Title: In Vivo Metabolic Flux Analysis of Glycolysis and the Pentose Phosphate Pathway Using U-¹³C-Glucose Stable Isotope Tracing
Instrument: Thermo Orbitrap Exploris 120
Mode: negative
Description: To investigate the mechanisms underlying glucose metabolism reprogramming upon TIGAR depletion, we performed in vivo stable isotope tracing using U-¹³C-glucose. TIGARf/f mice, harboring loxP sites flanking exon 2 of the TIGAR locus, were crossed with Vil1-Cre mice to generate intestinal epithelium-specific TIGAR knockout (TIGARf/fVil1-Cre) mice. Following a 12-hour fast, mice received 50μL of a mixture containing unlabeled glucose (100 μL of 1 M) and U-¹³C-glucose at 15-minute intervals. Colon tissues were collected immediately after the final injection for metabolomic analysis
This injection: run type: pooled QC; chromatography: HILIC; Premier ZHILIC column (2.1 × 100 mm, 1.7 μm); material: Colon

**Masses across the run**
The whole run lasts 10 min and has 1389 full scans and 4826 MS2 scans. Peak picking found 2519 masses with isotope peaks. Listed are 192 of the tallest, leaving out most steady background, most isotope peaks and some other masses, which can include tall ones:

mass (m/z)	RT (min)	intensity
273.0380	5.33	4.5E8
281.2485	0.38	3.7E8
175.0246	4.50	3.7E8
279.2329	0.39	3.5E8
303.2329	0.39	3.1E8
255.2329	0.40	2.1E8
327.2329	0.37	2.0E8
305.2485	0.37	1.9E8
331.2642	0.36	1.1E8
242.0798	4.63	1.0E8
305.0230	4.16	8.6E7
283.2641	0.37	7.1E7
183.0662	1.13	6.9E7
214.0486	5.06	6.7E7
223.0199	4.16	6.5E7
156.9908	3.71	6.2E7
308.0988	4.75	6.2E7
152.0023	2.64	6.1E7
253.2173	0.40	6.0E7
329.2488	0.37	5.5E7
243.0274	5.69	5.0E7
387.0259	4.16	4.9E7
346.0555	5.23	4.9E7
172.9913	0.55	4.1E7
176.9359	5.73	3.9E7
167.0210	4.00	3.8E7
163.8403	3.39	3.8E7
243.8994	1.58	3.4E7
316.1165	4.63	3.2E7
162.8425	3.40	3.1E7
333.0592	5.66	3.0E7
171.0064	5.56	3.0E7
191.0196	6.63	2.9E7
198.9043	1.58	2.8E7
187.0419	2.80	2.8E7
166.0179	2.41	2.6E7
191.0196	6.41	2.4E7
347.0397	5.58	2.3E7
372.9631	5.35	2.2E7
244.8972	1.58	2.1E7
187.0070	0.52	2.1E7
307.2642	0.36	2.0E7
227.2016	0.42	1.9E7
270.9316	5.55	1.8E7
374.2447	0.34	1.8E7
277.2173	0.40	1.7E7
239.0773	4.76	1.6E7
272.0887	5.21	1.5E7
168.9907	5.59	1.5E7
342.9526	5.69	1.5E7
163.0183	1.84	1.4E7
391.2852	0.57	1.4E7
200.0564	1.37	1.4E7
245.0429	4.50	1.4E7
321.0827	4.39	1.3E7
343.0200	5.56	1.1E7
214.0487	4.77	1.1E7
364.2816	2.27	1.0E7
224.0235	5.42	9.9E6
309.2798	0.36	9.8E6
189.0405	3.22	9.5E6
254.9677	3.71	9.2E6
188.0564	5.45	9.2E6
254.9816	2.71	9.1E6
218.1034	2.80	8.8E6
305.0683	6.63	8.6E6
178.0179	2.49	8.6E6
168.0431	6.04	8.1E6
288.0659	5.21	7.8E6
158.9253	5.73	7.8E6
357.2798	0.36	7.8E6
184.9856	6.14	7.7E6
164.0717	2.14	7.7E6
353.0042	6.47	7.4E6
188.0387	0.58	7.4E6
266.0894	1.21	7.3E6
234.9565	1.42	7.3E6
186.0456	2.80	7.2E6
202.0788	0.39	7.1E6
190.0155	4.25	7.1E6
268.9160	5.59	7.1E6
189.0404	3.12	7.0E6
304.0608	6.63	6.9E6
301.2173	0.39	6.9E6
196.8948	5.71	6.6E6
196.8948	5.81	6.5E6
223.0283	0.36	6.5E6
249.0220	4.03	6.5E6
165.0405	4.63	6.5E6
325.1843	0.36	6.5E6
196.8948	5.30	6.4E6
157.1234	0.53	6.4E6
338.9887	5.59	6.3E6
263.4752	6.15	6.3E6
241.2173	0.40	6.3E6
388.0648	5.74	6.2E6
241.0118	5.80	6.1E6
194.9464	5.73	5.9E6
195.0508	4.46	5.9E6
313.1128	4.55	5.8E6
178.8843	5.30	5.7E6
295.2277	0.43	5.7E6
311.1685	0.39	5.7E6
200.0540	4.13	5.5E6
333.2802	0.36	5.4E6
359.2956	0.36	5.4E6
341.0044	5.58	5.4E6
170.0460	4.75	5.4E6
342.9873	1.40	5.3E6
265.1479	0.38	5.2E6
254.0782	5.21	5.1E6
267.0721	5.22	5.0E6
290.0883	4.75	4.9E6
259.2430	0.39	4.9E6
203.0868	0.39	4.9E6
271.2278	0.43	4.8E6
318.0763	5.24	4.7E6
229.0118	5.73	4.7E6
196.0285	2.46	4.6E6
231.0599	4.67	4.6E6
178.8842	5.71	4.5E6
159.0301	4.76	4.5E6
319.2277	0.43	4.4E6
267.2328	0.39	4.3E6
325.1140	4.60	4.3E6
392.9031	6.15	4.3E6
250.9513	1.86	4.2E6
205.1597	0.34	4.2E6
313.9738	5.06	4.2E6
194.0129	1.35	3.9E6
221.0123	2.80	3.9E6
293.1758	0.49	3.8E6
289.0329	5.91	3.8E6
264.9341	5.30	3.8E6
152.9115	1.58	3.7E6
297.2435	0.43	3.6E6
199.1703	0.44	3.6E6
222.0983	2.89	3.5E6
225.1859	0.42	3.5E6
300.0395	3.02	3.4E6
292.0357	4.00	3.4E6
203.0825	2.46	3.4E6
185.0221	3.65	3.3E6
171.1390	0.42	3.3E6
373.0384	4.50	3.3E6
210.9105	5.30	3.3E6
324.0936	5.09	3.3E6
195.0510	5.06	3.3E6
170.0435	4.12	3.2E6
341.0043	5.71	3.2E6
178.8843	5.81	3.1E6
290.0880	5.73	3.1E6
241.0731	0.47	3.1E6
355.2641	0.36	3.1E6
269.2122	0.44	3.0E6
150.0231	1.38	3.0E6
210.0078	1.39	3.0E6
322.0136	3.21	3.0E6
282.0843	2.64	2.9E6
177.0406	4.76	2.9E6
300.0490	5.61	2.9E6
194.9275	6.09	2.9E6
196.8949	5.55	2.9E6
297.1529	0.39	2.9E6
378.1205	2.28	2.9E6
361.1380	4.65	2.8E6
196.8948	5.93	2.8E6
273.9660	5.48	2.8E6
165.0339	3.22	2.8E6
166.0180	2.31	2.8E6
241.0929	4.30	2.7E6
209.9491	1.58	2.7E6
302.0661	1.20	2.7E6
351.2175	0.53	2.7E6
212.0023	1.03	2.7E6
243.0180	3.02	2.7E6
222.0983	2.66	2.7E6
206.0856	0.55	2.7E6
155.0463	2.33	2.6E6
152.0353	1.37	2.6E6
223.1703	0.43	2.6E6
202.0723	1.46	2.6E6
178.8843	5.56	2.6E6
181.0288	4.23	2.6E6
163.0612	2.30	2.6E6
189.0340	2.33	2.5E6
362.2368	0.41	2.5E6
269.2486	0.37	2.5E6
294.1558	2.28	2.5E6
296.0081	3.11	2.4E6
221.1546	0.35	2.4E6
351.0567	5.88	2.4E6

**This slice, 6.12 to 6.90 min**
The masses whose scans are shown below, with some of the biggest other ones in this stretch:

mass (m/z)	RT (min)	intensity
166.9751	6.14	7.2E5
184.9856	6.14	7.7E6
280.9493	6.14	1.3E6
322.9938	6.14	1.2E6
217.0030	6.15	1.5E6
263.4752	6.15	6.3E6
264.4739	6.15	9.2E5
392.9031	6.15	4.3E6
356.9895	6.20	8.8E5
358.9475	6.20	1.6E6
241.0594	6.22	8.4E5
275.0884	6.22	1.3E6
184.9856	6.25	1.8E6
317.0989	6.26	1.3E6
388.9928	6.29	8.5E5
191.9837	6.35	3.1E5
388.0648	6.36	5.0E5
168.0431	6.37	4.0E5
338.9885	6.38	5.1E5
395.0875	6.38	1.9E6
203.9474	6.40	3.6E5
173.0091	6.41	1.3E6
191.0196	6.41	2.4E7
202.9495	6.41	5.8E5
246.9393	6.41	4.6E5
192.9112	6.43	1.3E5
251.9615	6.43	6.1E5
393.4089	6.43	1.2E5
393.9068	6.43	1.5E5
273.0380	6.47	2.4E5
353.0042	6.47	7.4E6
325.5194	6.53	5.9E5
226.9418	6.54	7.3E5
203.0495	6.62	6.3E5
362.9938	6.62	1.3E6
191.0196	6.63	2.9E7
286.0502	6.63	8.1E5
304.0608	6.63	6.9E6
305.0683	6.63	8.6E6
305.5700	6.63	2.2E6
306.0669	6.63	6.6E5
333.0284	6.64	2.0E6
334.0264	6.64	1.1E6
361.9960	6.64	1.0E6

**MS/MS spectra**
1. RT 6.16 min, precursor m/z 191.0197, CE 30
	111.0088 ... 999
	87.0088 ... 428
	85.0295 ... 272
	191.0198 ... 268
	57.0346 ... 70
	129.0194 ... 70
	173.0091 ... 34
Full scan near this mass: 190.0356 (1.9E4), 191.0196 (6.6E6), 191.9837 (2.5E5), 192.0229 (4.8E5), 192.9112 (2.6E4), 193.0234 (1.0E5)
Putatively Citric acid (C6H8O7, [M-H]-): O=C(O)CC(O)(CC(=O)O)C(=O)O No standard was run, so an isomer is possible. Class: Carboxylic acids and derivatives.
Annotated peaks:
191.0198: precursor
173.0091: C6H5O6- loss of H2O
129.0194: C5H5O4- loss of CH2O3
111.0088: C5H3O3- loss of CH4O4
87.0088: C3H3O3-
85.0295: C4H5O2-
57.0346: C3H5O-

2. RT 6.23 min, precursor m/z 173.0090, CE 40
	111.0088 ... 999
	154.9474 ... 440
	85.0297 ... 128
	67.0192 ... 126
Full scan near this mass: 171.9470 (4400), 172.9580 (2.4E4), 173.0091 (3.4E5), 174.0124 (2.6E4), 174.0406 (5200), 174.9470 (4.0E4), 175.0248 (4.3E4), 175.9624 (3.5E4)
Likely formula C6H6O6 ([M-H]-, ion C6H5O6-).
Annotated peaks:
111.0088: C5H3O3- loss of CH2O3
85.0297: C4H5O2- loss of C2O4
67.0192: C4H3O-

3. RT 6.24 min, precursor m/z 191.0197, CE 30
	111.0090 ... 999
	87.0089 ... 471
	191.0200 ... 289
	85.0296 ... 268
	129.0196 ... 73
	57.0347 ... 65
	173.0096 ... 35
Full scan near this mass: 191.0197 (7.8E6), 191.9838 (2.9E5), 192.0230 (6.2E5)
Level 2: Citric acid | C6H8O7 | [M-H]- | O=C(O)CC(O)(CC(=O)O)C(=O)O.
Annotated peaks:
191.0200: precursor
173.0096: C6H5O6- loss of H2O
129.0196: C5H5O4- loss of CH2O3
111.0090: C5H3O3- loss of CH4O4
87.0089: C3H3O3-
85.0296: C4H5O2-
57.0347: C3H5O-

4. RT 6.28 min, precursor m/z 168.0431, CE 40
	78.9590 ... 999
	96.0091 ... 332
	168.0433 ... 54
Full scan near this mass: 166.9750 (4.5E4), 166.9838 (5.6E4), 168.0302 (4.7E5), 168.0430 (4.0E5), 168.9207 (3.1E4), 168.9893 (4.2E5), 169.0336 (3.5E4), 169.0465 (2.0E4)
Likely formula C4H12NO4P ([M-H]-, ion C4H11NO4P-).
Chance of each structure for C4H12NO4P [M-H]-:
16% Demanyl phosphate, CN(C)CCOP(=O)(O)O
84% something else
Annotated peaks:
168.0433: precursor
78.9590: O3P- loss of C4H11NO

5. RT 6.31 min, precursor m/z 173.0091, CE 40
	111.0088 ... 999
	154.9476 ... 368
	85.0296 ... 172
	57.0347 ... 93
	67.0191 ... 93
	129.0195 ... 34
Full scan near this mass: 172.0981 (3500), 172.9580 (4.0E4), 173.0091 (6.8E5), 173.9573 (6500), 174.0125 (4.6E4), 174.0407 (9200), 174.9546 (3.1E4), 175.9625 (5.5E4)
Likely formula C6H6O6 ([M-H]-, ion C6H5O6-). Class: Carboxylic acids and derivatives.
Annotated peaks:
111.0088: C5H3O3- loss of CH2O3
85.0296: C4H5O2- loss of C2O4
67.0191: C4H3O-
57.0347: C3H5O-

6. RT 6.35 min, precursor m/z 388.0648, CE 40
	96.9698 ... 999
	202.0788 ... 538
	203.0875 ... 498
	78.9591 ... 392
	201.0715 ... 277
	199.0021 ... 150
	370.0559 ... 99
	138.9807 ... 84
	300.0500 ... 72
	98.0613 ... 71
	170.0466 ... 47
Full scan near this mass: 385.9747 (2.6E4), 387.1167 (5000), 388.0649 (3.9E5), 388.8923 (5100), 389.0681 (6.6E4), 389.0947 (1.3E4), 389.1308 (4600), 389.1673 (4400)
[M-H]- of C11H20NO12P; best candidate, uncertain: 5-N-Acetyl-9-O-phospho-neuraminic acid, CC(=O)NC1C(O)CC(O)(C(=O)O)OC1C(O)C(O)COP(=O)(O)O. Class: Organooxygen compounds.
Chance of each structure for C11H20NO12P [M-H]-:
65% 5-N-Acetyl-9-O-phospho-neuraminic acid, CC(=O)NC1C(O)CC(O)(C(=O)O)OC1C(O)C(O)COP(=O)(O)O
14% CC(=O)NC(C(O)CC(=O)C(=O)O)C(O)C(O)C(O)COP(=O)(O)O
21% something else
Annotated peaks:
370.0559: C11H17NO11P- loss of H2O
300.0500: C8H15NO9P- loss of C3H4O3
199.0021: C4H8O7P-
170.0466: C7H8NO4-
138.9807: C2H4O5P-
98.0613: C5H8NO-
96.9698: H2O4P-
78.9591: O3P-

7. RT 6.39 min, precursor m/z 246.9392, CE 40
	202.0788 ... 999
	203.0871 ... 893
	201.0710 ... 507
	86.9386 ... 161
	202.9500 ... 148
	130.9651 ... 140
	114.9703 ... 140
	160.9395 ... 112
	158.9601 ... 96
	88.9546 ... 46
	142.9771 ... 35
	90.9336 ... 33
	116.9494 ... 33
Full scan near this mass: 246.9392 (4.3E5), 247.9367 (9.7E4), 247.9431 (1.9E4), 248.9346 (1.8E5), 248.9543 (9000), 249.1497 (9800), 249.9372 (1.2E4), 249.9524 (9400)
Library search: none. No confident formula. Precursor loses CO2 to 202.9500, C3H2O3 to 160.9395.

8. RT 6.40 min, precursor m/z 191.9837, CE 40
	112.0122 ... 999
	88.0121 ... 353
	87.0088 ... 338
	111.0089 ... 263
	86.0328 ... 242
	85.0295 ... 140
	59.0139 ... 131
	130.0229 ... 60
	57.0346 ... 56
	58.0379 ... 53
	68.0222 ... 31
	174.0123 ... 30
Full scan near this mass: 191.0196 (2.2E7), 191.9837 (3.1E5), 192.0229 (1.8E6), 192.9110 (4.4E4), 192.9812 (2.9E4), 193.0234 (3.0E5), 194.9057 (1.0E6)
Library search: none. No confident formula. Low-mass fragments fit 87.0088 C3H3O3-, 59.0139 C2H3O2-. The spectrum may be mixed.

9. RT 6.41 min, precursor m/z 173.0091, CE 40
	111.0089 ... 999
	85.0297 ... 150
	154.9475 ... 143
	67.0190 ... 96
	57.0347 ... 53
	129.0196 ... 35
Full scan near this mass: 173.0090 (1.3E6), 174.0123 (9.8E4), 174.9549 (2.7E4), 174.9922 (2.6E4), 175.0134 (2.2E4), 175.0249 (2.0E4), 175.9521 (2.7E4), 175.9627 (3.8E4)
The ion is C6H5O6-. Class: Carboxylic acids and derivatives.
Annotated peaks:
111.0089: C5H3O3- loss of CH2O3
85.0297: C4H5O2- loss of C2O4
67.0190: C4H3O-
57.0347: C3H5O-

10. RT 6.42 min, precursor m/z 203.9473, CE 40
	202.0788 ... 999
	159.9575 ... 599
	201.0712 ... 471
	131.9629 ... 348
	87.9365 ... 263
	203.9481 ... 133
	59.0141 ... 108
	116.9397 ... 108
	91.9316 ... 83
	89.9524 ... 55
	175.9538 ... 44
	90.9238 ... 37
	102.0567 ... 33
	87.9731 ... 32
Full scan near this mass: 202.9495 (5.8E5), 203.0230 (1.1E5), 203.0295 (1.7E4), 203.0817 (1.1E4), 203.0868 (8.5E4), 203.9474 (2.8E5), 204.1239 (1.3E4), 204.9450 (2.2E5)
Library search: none. No confident formula. Precursor loses CO2 to 159.9575.

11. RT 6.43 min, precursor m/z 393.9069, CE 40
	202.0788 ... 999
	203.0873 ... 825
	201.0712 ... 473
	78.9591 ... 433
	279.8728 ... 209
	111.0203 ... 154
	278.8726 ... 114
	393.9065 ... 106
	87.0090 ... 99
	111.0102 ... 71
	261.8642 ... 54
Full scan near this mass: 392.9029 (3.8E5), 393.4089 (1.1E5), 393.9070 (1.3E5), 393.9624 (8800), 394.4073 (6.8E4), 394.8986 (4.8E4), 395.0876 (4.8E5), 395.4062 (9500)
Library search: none. No confident formula. Low-mass fragments fit 111.0203 C4H3N2O2-, 87.0090 C3H3O3-. The spectrum may be mixed.

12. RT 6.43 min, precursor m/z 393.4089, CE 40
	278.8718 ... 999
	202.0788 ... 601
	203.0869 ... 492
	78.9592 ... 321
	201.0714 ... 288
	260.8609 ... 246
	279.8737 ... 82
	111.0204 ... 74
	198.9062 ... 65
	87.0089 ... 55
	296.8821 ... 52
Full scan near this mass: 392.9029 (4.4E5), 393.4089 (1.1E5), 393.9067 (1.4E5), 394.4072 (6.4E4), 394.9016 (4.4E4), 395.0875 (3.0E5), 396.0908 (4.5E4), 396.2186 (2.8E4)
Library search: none. No confident formula. Low-mass fragments fit 111.0204 C4H3N2O2-, 87.0089 C3H3O3-. The spectrum may be mixed.

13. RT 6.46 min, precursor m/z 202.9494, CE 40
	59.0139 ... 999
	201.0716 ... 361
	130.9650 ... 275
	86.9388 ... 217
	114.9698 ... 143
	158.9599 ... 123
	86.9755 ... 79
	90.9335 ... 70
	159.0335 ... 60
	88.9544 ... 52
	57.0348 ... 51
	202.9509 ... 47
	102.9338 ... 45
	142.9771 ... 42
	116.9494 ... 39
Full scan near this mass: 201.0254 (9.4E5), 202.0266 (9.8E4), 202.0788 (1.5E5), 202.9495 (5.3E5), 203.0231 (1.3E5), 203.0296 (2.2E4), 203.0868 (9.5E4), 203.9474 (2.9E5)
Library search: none. No confident formula. Precursor loses CO2 to 158.9599.

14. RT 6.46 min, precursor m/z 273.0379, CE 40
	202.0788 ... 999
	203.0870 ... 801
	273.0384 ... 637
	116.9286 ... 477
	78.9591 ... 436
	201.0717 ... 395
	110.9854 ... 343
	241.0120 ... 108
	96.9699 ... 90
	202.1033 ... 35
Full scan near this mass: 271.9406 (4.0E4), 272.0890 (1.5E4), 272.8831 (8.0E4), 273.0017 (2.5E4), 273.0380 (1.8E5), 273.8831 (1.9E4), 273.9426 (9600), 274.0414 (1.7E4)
Likely formula C7H15O9P ([M-H]-, ion C7H14O9P-). Much of the strong signal is not assigned to this ion.

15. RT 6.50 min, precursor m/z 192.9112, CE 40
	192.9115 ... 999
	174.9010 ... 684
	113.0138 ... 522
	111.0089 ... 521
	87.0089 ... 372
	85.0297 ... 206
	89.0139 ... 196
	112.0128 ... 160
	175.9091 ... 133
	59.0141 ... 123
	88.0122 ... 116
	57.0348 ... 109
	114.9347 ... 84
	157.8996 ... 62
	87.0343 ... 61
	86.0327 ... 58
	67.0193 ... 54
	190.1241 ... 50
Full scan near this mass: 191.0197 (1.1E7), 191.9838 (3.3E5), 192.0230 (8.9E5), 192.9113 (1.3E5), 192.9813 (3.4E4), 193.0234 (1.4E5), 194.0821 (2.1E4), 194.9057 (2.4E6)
Reads as inorganic or metal-containing ion. This scan alone may not settle the call. The spectrum may be mixed.

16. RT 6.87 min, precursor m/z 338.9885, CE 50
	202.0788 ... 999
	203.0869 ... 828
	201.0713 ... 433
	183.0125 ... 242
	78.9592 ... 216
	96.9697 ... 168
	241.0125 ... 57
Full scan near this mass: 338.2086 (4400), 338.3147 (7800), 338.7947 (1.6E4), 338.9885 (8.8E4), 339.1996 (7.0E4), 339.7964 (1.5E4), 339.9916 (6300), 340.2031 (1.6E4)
Best ion formula, uncertain: C6H13O12P2-. Much of the strong signal is not assigned to this ion. The spectrum may be mixed.

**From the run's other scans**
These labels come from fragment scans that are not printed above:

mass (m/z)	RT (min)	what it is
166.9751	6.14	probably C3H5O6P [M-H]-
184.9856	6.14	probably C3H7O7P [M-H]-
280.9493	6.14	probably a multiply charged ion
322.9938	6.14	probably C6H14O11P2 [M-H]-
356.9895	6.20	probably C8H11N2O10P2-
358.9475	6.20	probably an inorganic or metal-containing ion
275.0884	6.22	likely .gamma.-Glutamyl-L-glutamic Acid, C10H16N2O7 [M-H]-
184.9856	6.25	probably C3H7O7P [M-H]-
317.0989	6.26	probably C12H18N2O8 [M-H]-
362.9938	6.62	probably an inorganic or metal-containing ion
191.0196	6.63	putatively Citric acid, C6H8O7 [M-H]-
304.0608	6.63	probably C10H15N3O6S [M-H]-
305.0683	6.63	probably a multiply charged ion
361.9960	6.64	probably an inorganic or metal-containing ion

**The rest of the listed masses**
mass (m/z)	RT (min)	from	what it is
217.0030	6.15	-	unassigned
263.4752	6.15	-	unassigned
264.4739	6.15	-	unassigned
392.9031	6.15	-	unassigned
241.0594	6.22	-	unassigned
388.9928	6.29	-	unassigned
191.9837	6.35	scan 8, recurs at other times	unassigned (perhaps background, or a peak's tail)
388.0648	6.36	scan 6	tentatively 5-N-Acetyl-9-O-phospho-neuraminic acid, C11H20NO12P [M-H]-
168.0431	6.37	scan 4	probably C4H12NO4P [M-H]-
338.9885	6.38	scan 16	tentatively C6H13O12P2- (the spectrum may be mixed)
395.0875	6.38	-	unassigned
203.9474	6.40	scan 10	unassigned
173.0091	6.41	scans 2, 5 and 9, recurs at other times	probably C6H6O6 [M-H]- (perhaps background, or a peak's tail)
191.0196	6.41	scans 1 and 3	putatively Citric acid, C6H8O7 [M-H]-
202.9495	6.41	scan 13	unassigned
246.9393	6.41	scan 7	unassigned
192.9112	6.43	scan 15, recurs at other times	probably an inorganic or metal-containing ion (perhaps background, or a peak's tail)
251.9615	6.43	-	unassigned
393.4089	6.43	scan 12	unassigned
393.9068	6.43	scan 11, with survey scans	probably an isotope peak of 392.9028
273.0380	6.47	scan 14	probably C7H15O9P [M-H]- (the spectrum may be mixed)
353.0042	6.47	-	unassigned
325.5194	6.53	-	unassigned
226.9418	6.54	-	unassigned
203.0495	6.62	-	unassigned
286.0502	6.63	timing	probably [M-H-H2O]- of the molecule that gives 304.0608 (C10H15N3O6S)
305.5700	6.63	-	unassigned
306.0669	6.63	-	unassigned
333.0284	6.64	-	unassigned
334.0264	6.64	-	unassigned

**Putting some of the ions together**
- At 6.63 min, 2 masses probably come from one molecule, C10H15N3O6S: 304.0608 [M-H]- and 286.0502 [M-H-H2O]-.